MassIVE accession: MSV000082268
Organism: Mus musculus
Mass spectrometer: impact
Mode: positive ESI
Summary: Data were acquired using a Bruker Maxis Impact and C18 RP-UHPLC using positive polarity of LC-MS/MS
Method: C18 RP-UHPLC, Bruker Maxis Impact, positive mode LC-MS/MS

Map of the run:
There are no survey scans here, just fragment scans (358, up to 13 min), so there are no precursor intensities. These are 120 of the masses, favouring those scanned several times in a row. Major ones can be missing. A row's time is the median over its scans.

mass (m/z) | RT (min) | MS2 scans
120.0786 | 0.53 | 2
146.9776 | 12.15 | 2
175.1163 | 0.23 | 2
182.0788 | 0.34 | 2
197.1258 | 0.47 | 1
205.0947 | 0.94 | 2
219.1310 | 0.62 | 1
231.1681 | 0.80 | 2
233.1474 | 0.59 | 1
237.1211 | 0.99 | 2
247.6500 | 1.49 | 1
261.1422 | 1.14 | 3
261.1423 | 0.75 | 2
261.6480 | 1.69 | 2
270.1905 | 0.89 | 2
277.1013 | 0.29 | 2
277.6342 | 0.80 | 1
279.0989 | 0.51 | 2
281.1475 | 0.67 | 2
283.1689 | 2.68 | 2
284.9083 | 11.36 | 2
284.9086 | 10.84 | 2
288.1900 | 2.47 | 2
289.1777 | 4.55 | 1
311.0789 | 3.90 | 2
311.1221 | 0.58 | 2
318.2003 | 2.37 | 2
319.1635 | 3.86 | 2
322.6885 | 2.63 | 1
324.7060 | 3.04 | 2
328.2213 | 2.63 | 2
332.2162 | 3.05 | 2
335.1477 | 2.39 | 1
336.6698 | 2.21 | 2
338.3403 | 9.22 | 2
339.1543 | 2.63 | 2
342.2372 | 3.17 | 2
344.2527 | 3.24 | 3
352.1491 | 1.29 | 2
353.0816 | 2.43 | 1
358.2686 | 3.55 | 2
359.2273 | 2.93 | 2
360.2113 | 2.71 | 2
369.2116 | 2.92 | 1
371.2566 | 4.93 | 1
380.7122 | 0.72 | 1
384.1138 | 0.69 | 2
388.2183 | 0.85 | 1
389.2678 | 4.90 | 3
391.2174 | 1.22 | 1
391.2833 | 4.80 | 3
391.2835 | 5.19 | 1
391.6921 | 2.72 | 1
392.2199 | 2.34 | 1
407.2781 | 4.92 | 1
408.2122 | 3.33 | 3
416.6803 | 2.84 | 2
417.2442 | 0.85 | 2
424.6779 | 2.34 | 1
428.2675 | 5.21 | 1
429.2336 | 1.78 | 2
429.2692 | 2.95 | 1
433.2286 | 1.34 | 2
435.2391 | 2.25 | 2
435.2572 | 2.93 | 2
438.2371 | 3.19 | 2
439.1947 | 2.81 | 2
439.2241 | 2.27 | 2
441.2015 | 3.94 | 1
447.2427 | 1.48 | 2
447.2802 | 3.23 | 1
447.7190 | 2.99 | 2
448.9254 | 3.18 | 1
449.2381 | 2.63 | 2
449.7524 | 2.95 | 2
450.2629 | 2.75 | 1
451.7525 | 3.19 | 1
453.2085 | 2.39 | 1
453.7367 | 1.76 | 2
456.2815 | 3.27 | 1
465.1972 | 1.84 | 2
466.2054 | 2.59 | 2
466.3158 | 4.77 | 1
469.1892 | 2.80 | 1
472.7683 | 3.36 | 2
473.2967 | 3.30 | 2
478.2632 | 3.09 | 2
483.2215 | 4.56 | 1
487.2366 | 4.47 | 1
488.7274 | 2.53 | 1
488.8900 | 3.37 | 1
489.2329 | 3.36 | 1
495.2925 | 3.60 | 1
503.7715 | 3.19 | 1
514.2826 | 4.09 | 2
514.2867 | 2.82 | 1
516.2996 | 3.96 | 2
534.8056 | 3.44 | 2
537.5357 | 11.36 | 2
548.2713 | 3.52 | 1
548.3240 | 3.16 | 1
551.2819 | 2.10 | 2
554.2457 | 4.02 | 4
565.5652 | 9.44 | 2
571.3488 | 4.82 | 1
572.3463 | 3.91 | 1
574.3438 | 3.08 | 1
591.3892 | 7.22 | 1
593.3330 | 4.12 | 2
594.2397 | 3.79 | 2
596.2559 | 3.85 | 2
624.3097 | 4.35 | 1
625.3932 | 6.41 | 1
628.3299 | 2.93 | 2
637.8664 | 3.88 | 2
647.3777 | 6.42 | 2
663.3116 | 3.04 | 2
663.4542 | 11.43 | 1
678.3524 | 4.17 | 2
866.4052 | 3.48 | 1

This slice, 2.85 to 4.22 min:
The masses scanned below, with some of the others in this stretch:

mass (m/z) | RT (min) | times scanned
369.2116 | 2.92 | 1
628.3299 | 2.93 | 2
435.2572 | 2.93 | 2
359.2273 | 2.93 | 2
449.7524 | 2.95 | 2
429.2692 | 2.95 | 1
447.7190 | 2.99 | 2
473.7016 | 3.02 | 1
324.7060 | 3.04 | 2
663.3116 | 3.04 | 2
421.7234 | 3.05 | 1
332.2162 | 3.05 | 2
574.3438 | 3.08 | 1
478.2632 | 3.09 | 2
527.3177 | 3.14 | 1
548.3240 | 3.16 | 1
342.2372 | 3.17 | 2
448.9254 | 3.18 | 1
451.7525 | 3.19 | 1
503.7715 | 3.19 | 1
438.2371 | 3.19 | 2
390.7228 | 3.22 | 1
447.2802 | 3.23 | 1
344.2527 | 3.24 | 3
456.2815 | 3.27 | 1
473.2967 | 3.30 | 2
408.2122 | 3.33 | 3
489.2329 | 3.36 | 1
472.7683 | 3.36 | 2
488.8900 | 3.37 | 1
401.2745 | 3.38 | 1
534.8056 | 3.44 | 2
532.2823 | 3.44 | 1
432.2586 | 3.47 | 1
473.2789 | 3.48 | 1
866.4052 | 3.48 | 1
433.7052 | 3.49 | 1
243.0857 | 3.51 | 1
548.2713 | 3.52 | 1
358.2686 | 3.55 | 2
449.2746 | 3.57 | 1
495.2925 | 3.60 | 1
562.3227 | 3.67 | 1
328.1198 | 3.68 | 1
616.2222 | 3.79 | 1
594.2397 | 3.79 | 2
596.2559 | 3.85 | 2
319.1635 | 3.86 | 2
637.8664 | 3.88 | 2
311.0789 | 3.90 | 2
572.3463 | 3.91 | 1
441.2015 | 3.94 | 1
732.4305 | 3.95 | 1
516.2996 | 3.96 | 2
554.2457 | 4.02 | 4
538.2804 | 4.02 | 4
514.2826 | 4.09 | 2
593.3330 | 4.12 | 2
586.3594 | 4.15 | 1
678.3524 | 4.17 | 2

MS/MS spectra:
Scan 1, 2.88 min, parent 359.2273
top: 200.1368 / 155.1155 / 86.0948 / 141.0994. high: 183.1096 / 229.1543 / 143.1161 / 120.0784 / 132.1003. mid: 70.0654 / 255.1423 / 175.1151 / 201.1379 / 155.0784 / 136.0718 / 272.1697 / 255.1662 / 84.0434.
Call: [M+H]+ of C16H30N4O5; a weak lead is Asn-Ile-Leu, CCC(C)C(NC(=O)C(N)CC(N)=O)C(=O)NC(CC(C)C)C(=O)O or something close to it.
Peak assignments: 70.0654 C4H8N+; 84.0434 C4H6NO+; 86.0948 C5H12N+; 132.1003 C6H14NO2+; 141.0994 C7H13N2O+; 143.1161 C7H15N2O+; 155.0784 C7H11N2O2+; 155.1155 C8H15N2O+; 183.1096 C9H15N2O2+; 200.1368 C9H18N3O2+; 255.1423 C11H19N4O3+

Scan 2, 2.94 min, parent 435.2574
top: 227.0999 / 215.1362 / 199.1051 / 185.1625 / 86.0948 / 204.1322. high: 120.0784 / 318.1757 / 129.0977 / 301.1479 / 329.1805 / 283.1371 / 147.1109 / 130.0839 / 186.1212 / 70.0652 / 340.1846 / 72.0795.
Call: Low-mass fragments fit 86.0948 C5H12N+, 72.0795 C4H10N+, 70.0652 C4H8N+. Often a marker: 86.0948 (leucine or isoleucine immonium), 70.0652 (proline immonium); isomers are possible. No confident formula. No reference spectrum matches.

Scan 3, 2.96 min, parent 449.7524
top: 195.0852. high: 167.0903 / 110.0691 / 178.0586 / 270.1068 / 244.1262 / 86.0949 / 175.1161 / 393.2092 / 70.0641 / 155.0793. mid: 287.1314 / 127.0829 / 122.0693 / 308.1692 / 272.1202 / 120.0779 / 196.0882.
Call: Low-mass fragments fit 86.0949 C5H12N+, 70.0641 C4H8N+. Often a marker: 86.0949 (leucine or isoleucine immonium), 70.0641 (proline immonium); isomers are possible. No confident formula. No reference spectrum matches.

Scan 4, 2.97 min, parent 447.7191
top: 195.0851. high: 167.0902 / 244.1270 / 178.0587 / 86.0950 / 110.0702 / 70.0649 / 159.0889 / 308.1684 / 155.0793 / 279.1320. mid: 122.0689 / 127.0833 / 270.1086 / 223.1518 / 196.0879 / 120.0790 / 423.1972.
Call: Low-mass fragments fit 86.0950 C5H12N+, 70.0649 C4H8N+. Often a marker: 86.0950 (leucine or isoleucine immonium), 70.0649 (proline immonium); isomers are possible. No confident formula. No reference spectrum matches.

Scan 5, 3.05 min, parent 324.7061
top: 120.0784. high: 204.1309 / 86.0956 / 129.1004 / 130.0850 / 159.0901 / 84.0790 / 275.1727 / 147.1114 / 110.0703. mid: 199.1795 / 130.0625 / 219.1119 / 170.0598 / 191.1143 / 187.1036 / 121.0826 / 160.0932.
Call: Low-mass fragments fit 86.0956 C5H12N+, 84.0790 C5H10N+. Often a marker: 86.0956 (leucine or isoleucine immonium), 84.0790 (lysine or pipecolate immonium); isomers are possible. No confident formula. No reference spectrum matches.

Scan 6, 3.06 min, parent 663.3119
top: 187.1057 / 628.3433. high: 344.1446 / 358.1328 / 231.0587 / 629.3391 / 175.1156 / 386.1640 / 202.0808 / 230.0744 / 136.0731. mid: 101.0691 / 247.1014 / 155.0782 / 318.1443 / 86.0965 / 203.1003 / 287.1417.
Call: Low-mass fragments fit 101.0691 C4H9N2O+, 86.0965 C5H12N+. No confident formula. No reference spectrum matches.

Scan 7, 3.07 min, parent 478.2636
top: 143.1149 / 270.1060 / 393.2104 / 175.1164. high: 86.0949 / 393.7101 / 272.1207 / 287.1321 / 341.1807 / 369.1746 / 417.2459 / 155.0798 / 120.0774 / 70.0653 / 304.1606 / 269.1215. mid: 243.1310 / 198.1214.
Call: C23H36N5O6+; most likely C23H35N5O6 as [M+H]+. No structure assigned. A better scan would help confirm this.
Possible structures for C23H35N5O6 [M+H]+ (probability): CC(C)CC(NC(=O)C(CCC(N)=O)NC(=O)C(C)NC(=O)C(N)Cc1ccccc1)C(=O)O (in silico) 10%; none of these 90%
Peak assignments: 70.0653 C4H8N+; 86.0949 C5H12N+; 155.0798 C7H11N2O2+; 175.1164 C6H15N4O2+; 198.1214 C9H16N3O2+; 243.1310 C11H19N2O4+; 269.1215 C11H17N4O4+; 270.1060 C11H16N3O5+; 272.1207 C11H18N3O5+; 287.1321 C11H19N4O5+; 393.2104 C19H29N4O5+; 417.2459 C22H33N4O4+

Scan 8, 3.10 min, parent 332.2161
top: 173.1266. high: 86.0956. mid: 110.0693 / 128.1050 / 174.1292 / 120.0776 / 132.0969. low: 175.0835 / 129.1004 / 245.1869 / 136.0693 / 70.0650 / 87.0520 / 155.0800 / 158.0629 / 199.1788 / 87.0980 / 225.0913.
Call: C15H30N3O5+; most likely C15H29N3O5 as [M+H]+. No structure assigned. Class: Carboxylic acids and derivatives.
Possible structures for C15H29N3O5 [M+H]+ (probability): Ser-Ile-Ile, CCC(C)C(NC(=O)C(NC(=O)C(N)CO)C(C)CC)C(=O)O 16%; Ser-Ile-Leu, CCC(C)C(NC(=O)C(N)CO)C(=O)NC(CC(C)C)C(=O)O 10%; Ser-Leu-Leu, CC(C)CC(NC(=O)C(CC(C)C)NC(=O)C(N)CO)C(=O)O 4%; Ser-Leu-Ile, CCC(C)C(NC(=O)C(CC(C)C)NC(=O)C(N)CO)C(=O)O 4%; none of these 66%
Peak assignments: 86.0956 C5H12N+; 110.0693 C5H8N3+; 128.1050 C7H14NO+; 173.1266 C8H17N2O2+

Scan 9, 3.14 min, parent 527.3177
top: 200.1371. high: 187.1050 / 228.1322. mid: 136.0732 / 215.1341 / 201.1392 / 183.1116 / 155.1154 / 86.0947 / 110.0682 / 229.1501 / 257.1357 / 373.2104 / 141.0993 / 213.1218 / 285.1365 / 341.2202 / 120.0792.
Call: Tentative composition C24H43N6O7+.
Peak assignments: 86.0947 C5H12N+; 155.1154 C8H15N2O+; 183.1116 C9H15N2O2+; 187.1050 C8H15N2O3+; 200.1371 C9H18N3O2+; 213.1218 C10H17N2O3+; 228.1322 C10H18N3O3+; 341.2202 C21H29N2O2+; 373.2104 C21H29N2O4+

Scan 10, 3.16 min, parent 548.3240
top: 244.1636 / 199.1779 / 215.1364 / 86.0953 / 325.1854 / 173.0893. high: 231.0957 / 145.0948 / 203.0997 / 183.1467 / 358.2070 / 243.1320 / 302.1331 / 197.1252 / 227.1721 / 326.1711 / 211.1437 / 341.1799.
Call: Tentative composition C24H46N5O9+. This ion alone may not settle the call.
Peak assignments: 86.0953 C5H12N+; 145.0948 C6H13N2O2+; 173.0893 C7H13N2O3+; 183.1467 C10H19N2O+; 199.1779 C11H23N2O+; 203.0997 C8H15N2O4+; 211.1437 C11H19N2O2+; 215.1364 C10H19N2O3+; 227.1721 C12H23N2O2+; 231.0957 C9H15N2O5+; 243.1320 C11H19N2O4+; 244.1636 C11H22N3O3+; 302.1331 C12H20N3O6+

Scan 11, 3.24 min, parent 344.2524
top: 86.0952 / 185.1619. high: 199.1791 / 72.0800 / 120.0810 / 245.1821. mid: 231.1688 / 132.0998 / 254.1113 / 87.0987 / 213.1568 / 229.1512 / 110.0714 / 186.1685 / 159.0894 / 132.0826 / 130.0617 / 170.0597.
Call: C17H34N3O4+; most likely C17H33N3O4 as [M+H]+. No structure assigned. Class: Polypeptides.
Possible structures for C17H33N3O4 [M+H]+ (probability): Val-Ile-Ile, CCC(C)C(NC(=O)C(NC(=O)C(N)C(C)C)C(C)CC)C(=O)O 6%; Val-Ile-Leu, CCC(C)C(NC(=O)C(N)C(C)C)C(=O)NC(CC(C)C)C(=O)O 4%; Val-Leu-Ile, CCC(C)C(NC(=O)C(CC(C)C)NC(=O)C(N)C(C)C)C(=O)O 3%; none of these 87%
Peak assignments: 72.0800 C4H10N+; 86.0952 C5H12N+; 132.0998 C6H14NO2+; 159.0894 C10H11N2+; 170.0597 C11H8NO+; 185.1619 C10H21N2O+; 199.1791 C11H23N2O+; 213.1568 C11H21N2O2+; 229.1512 C11H21N2O3+; 231.1688 C11H23N2O3+; 245.1821 C12H25N2O3+

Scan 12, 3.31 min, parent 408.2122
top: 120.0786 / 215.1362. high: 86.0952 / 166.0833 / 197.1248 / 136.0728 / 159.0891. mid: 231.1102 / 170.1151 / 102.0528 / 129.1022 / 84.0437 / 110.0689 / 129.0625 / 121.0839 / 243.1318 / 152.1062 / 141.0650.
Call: [M+H]+ of C20H29N3O6; a weak lead is Glu-Ile-Phe, CCC(C)C(NC(=O)C(N)CCC(=O)O)C(=O)NC(Cc1ccccc1)C(=O)O or something close to it. Class: Polypeptides.
Peak assignments: 84.0437 C4H6NO+; 86.0952 C5H12N+; 102.0528 C4H8NO2+; 110.0689 C5H8N3+; 129.1022 C6H13N2O+; 141.0650 C6H9N2O2+; 152.1062 C9H14NO+; 159.0891 C10H11N2+; 166.0833 C9H12NO2+; 170.1151 C9H16NO2+; 197.1248 C10H17N2O2+; 215.1362 C10H19N2O3+; 231.1102 C13H15N2O2+; 243.1318 C11H19N2O4+

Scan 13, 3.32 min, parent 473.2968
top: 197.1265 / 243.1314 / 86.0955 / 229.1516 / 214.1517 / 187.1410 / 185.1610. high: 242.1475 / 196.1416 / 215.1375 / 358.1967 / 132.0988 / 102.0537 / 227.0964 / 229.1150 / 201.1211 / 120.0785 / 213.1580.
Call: C22H41N4O7+; most likely C22H40N4O7 as [M+H]+. No structure assigned. A better scan would help confirm this.
Peak assignments: 86.0955 C5H12N+; 102.0537 C4H8NO2+; 187.1410 C9H19N2O2+; 196.1416 C10H18N3O+; 197.1265 C10H17N2O2+; 201.1211 C9H17N2O3+; 213.1580 C11H21N2O2+; 214.1517 C10H20N3O2+; 215.1375 C10H19N2O3+; 227.0964 C5H15N4O6+; 229.1150 C10H17N2O4+; 229.1516 C11H21N2O3+; 242.1475 C11H20N3O3+; 243.1314 C11H19N2O4+

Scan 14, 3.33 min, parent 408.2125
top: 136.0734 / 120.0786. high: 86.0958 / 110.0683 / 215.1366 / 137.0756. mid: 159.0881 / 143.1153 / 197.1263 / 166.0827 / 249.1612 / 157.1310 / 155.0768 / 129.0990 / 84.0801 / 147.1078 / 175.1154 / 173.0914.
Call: C20H30N3O6+; most likely C20H29N3O6 as [M+H]+. No structure assigned.
Possible structures for C20H29N3O6 [M+H]+ (probability): Glu-Ile-Phe, CCC(C)C(NC(=O)C(N)CCC(=O)O)C(=O)NC(Cc1ccccc1)C(=O)O 15%; Glu-Leu-Phe, CC(C)CC(NC(=O)C(N)CCC(=O)O)C(=O)NC(Cc1ccccc1)C(=O)O 12%; none of these 73%
Peak assignments: 84.0801 C5H10N+; 86.0958 C5H12N+; 143.1153 C7H15N2O+; 157.1310 C8H17N2O+; 173.0914 C7H13N2O3+; 197.1263 C10H17N2O2+; 215.1366 C10H19N2O3+; 249.1612 C19H21+

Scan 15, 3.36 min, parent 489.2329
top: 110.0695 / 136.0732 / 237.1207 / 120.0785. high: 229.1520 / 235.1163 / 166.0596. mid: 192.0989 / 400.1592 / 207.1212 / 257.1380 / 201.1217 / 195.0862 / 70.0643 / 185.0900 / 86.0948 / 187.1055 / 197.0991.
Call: Low-mass fragments fit 86.0948 C5H12N+, 70.0643 C4H8N+. No confident formula. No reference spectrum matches.

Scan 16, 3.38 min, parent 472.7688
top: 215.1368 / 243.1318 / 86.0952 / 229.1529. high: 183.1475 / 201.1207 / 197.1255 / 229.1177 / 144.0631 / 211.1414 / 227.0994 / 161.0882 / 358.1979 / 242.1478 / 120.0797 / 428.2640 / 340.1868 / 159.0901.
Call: Low-mass fragments fit 86.0952 C5H12N+. Often a marker: 86.0952 (leucine or isoleucine immonium); isomers are possible. No confident formula. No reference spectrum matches.

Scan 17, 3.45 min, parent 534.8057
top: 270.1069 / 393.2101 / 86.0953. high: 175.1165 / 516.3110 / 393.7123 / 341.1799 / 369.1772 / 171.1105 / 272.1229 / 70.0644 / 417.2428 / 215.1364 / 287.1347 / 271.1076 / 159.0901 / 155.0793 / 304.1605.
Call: Low-mass fragments fit 86.0953 C5H12N+, 70.0644 C4H8N+. Often a marker: 86.0953 (leucine or isoleucine immonium), 70.0644 (proline immonium); isomers are possible. No confident formula. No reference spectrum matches.

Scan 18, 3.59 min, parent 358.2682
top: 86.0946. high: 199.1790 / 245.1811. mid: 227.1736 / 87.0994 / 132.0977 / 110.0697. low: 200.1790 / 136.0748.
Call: C18H36N3O4+; most likely C18H35N3O4 as [M+H]+. No structure assigned.
Possible structures for C18H35N3O4 [M+H]+ (probability): Leu-leu-leu, CC(C)CC(N)C(=O)NC(CC(C)C)C(=O)NC(CC(C)C)C(=O)O 15%; Ile-Ile-Ile, CCC(C)C(N)C(=O)NC(C(=O)NC(C(=O)O)C(C)CC)C(C)CC 4%; none of these 81%
Peak assignments: 86.0946 C5H12N+; 110.0697 C5H8N3+; 199.1790 C11H23N2O+; 227.1736 C12H23N2O2+; 245.1811 C12H25N2O3+

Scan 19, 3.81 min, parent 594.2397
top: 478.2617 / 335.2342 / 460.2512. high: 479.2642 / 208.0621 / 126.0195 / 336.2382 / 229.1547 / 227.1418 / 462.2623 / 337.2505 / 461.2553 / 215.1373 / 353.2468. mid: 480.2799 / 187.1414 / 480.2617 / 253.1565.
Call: C26H44NO10S2+; most likely C26H43NO10S2 as [M+H]+. No structure assigned. Class: Steroids and steroid derivatives.
Peak assignments: 126.0195 C2H8NO3S+; 208.0621 C7H14NO4S+; 227.1418 C16H19O+; 229.1547 C16H21O+; 253.1565 C18H21O+; 480.2617 C22H42NO8S+; 480.2799 C22H42NO10+

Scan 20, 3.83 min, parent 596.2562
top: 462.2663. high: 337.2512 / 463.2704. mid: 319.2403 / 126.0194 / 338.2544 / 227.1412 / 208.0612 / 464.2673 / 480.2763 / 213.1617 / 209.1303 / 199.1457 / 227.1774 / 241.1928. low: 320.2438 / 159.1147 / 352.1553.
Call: [M+H]+ of C26H45NO10S2; a weak lead is 3-Sulfocholyltaurine, CC(CCC(=O)NCCS(=O)(=O)O)C1CCC2C3C(O)CC4CC(OS(=O)(=O)O)CCC4(C)C3CC(O)C12C or something close to it. Class: Steroids and steroid derivatives.
Possible structures for C26H45NO10S2 [M+H]+ (probability): 3-Sulfocholyltaurine, CC(CCC(=O)NCCS(=O)(=O)O)C1CCC2C3C(O)CC4CC(OS(=O)(=O)O)CCC4(C)C3CC(O)C12C 40%; CC(CCC(=O)NCCS(=O)(=O)O)C1CCC2C3C(OS(=O)(=O)O)CC4CC(O)CCC4(C)C3CC(O)C12C 13%; CC(CCC(=O)NCCS(=O)(=O)O)C1CCC2C3C(OS(=O)(=O)O)C(O)C4CC(O)CCC4(C)C3CCC12C 6%; none of these 41%
Peak assignments: 126.0194 C2H8NO3S+; 199.1457 C15H19+; 208.0612 C7H14NO4S+; 209.1303 C16H17+; 213.1617 C16H21+; 227.1412 C16H19O+; 227.1774 C17H23+; 241.1928 C18H25+; 464.2673 C22H42NO7S+

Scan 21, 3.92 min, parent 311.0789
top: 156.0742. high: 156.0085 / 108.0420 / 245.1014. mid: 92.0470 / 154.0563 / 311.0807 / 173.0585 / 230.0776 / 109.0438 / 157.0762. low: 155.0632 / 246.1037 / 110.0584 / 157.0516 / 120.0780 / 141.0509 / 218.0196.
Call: Likely Sulfadimethoxine, COc1cc(NS(=O)(=O)c2ccc(N)cc2)nc(OC)n1 (C12H14N4O4S, [M+H]+). Class: Benzene and substituted derivatives.
Possible structures for C12H14N4O4S [M+H]+ (probability): Sulfadimethoxine, COc1cc(NS(=O)(=O)c2ccc(N)cc2)nc(OC)n1 79%; sulphamoprine, COc1cc(OC)nc(NS(=O)(=O)c2ccc(N)cc2)n1 9%; Sulfadoxine, COc1ncnc(NS(=O)(=O)c2ccc(N)cc2)c1OC 5%; none of these 7%
Peak assignments: 92.0470 C6H6N+ (piece *c1ccc(N)cc1); 156.0742 C6H10N3O2+ (piece *Nc1cc(OC)nc(OC)n1); 245.1014 C12H13N4O2+; 311.0807 precursor

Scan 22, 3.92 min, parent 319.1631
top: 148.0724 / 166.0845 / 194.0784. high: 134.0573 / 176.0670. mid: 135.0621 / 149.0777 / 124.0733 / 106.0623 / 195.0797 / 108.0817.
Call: C17H23N2O4+; most likely C17H22N2O4 as [M+H]+. No structure assigned.
Peak assignments: 124.0733 C7H10NO+; 134.0573 C8H8NO+; 166.0845 C9H12NO2+; 194.0784 C10H12NO3+

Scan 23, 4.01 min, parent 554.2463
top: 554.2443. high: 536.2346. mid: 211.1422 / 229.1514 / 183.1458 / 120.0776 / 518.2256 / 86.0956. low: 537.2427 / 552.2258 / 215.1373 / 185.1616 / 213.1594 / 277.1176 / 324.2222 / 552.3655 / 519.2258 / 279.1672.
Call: Neutral losses: H2O to 536.2346, 2 H2O to 518.2256. Low-mass fragments fit 86.0956 C5H12N+. Often a marker: 86.0956 (leucine or isoleucine immonium); isomers are possible. Formula candidates: C27H37N3NaO8+ 0.31; C29H36N3O8+ 0.17. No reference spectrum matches.

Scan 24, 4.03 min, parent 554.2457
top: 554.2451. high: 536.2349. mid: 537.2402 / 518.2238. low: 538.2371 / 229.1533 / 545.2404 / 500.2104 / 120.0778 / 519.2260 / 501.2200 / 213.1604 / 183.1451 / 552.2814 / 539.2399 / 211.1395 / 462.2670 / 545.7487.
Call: Neutral losses: H2O to 536.2349, 2 H2O to 518.2238. Formula candidates: C29H36N3O8+ 0.27; C27H37N3NaO8+ 0.23. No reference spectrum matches.

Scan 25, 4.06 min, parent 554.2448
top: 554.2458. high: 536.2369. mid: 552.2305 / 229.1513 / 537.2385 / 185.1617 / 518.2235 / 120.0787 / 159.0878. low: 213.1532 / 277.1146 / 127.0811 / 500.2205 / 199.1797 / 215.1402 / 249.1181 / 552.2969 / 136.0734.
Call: Neutral losses: 2 H2O to 518.2235. Formula candidates: C29H36N3O8+ 0.13. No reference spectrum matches.

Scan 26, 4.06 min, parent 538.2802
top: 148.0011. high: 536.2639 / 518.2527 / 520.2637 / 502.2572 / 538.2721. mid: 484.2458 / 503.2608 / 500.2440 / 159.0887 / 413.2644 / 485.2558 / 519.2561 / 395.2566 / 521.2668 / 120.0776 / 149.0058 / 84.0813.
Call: C26H45NNaO7S+; most likely C26H45NO7S as [M+Na]+. No structure assigned. Class: Steroids and steroid derivatives.
Possible structures for C26H45NO7S [M+Na]+ (probability): taurohyocholic acid, CC(CCC(=O)NCCS(=O)(=O)O)C1CCC2C3C(O)C(O)C4CC(O)CCC4(C)C3CCC12C 16%; Taurocholic acid, CC(CCC(=O)NCCS(=O)(=O)O)C1CCC2C3C(O)CC4CC(O)CCC4(C)C3CC(O)C12C 12%; CC(CCC(=O)NCCS(=O)(=O)O)C1CCC2C3CC(O)C4CC(O)CCC4(C)C3CC(O)C12C 4%; CC(CCC(=O)NCCS(=O)(=O)O)C1CCC2C3C(O)CC4CC(O)CCC4(C)C3C(O)CC12C 3%; none of these 65%
Peak assignments: 84.0813 C5H10N+; 485.2558 C25H41O7S+; 520.2637 C26H43NNaO6S+; 538.2721 precursor

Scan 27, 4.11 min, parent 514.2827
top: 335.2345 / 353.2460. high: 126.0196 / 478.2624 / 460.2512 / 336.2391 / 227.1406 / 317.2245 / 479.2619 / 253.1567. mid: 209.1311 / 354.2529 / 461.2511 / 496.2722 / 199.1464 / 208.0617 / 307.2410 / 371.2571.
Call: [M+H]+ of C26H43NO7S; a weak lead is 7-oxo-taurodeoxycholate, CC(CCC(=O)NCCS(=O)(=O)O)C1CCC2C3C(=O)CC4CC(O)CCC4(C)C3CC(O)C12C or something close to it. Class: Steroids and steroid derivatives.
Possible structures for C26H43NO7S [M+H]+ (probability): 7-oxo-taurodeoxycholate, CC(CCC(=O)NCCS(=O)(=O)O)C1CCC2C3C(=O)CC4CC(O)CCC4(C)C3CC(O)C12C 25%; CC(CCC(=O)NCCS(=O)(=O)O)C1CCC23C4C(CC(O)C12C)C1(C)CCC(O)CC1CC43O 7%; CC(CCC(=O)NCCS(=O)(=O)O)C1CCC2C3C(=O)C(O)C4CC(O)CCC4(C)C3CCC12C (in silico) 3%; none of these 65%
Peak assignments: 126.0196 C2H8NO3S+; 199.1464 C15H19+; 208.0617 C7H14NO4S+; 209.1311 C16H17+; 227.1406 C16H19O+; 253.1567 C18H21O+; 460.2512 C26H38NO4S+; 461.2511 C23H41O7S+; 496.2722 C26H42NO6S+

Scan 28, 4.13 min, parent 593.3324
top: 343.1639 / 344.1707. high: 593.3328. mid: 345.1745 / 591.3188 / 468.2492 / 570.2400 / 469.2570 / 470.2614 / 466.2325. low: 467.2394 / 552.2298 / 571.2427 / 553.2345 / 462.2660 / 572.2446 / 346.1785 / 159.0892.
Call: C33H45N4O6+; most likely C33H44N4O6 as [M+H]+. No structure assigned. Class: Tetrapyrroles and derivatives.
Possible structures for C33H44N4O6 [M+H]+ (probability): CCC1=C(C)C(=O)NC1CC1=NC(=Cc2[nH]c(CC3NC(=O)C(CC)C3C)c(C)c2CCC(=O)O)C(CCC(=O)O)=C1C (in silico) 12%; CCC=C(C)C(Cc1[nH]c(C=C2N=C(CC3NC(=O)C(C)=C3CC)C(C)=C2CCC(=O)O)c(CCC(=O)O)c1C)NC=O 4%; none of these 84%
Peak assignments: 344.1707 C22H22N3O+; 468.2492 C31H34NO3+; 593.3328 precursor

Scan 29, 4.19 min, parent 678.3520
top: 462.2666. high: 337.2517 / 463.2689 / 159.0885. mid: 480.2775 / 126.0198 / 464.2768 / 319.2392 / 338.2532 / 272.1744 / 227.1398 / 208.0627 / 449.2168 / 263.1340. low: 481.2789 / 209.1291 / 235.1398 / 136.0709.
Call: [M+H]+ of C32H55NO12S; a weak lead is CC(CCC(=O)NCCS(=O)(=O)O)C1CCC2C3C(O)CC4CC(OC5OC(CO)C(O)C(O)C5O)CCC4(C)C3CC(O)C12C or something close to it.
Possible structures for C32H55NO12S [M+H]+ (probability): CC(CCC(=O)NCCS(=O)(=O)O)C1CCC2C3C(O)CC4CC(OC5OC(CO)C(O)C(O)C5O)CCC4(C)C3CC(O)C12C 18%; none of these 82%
Peak assignments: 126.0198 C2H8NO3S+; 208.0627 C7H14NO4S+; 227.1398 C16H19O+; 449.2168 C21H37O8S+; 462.2666 C22H40NO9+

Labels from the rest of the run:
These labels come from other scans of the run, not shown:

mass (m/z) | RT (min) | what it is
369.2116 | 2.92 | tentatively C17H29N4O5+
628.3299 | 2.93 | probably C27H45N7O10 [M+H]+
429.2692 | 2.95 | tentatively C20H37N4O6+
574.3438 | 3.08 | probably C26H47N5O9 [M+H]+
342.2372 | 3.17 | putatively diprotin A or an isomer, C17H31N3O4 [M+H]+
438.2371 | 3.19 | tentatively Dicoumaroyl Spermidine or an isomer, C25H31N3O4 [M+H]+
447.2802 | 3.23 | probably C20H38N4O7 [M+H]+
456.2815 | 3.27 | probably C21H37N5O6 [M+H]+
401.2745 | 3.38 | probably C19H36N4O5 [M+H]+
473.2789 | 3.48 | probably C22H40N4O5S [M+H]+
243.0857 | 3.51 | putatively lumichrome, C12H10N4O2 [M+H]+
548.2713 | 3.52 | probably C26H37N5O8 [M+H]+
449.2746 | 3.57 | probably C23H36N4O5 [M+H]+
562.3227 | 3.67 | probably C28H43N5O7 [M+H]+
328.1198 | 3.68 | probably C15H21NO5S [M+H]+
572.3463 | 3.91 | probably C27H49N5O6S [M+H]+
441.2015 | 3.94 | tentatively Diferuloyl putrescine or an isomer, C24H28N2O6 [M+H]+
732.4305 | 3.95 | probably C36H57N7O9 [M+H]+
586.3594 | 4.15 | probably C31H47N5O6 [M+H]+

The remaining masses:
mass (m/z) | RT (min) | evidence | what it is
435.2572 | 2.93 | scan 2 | unlabelled
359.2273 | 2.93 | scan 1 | tentatively Asn-Ile-Leu or an isomer, C16H30N4O5 [M+H]+
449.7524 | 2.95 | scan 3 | unlabelled
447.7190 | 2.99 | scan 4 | unlabelled
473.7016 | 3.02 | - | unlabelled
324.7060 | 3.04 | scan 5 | unlabelled
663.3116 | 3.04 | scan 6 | unlabelled
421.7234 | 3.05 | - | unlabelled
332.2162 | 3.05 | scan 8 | probably C15H29N3O5 [M+H]+
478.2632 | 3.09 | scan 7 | probably C23H35N5O6 [M+H]+
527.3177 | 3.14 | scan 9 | tentatively C24H43N6O7+
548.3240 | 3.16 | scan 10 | tentatively C24H46N5O9+
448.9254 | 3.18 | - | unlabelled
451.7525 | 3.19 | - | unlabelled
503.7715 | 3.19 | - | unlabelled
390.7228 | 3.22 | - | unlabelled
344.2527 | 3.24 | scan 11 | probably C17H33N3O4 [M+H]+
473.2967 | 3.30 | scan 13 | probably C22H40N4O7 [M+H]+
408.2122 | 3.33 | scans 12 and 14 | tentatively Glu-Ile-Phe or an isomer, C20H29N3O6 [M+H]+
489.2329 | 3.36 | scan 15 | unlabelled
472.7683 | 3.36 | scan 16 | unlabelled
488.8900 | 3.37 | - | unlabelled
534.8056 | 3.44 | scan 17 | unlabelled
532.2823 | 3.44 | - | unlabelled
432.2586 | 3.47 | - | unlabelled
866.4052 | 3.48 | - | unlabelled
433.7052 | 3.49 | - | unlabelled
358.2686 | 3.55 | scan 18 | probably C18H35N3O4 [M+H]+
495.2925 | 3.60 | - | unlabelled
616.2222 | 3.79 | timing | probably [M+Na]+ of the molecule that gives 594.2397 (C26H43NO10S2)
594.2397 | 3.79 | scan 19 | probably C26H43NO10S2 [M+H]+
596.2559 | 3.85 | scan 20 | tentatively 3-Sulfocholyltaurine or an isomer, C26H45NO10S2 [M+H]+
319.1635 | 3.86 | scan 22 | probably C17H22N2O4 [M+H]+
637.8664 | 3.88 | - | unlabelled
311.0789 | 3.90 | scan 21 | likely Sulfadimethoxine, C12H14N4O4S [M+H]+, often an added standard
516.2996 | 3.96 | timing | probably [M+H]+ of the molecule that gives 538.2804 (C26H45NO7S)
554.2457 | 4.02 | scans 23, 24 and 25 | unlabelled
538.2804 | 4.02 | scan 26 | probably C26H45NO7S [M+Na]+
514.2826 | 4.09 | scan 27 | tentatively 7-oxo-taurodeoxycholate or an isomer, C26H43NO7S [M+H]+
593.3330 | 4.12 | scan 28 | probably C33H44N4O6 [M+H]+
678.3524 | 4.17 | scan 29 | tentatively CC(CCC(=O)NCCS(=O)(=O)O)C1CCC2C3C(O)CC4CC(OC5OC(CO)C(O)C(O)C5O)CCC4(C)C3CC(O)C12C or an isomer, C32H55NO12S [M+H]+

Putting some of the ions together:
- At 3.79 min, 2 masses probably come from one molecule, C26H43NO10S2: 594.2397 [M+H]+ and 616.2222 [M+Na]+.
- At 4.02 min, 2 masses probably come from one molecule, C26H45NO7S: 538.2804 [M+Na]+ and 516.2996 [M+H]+.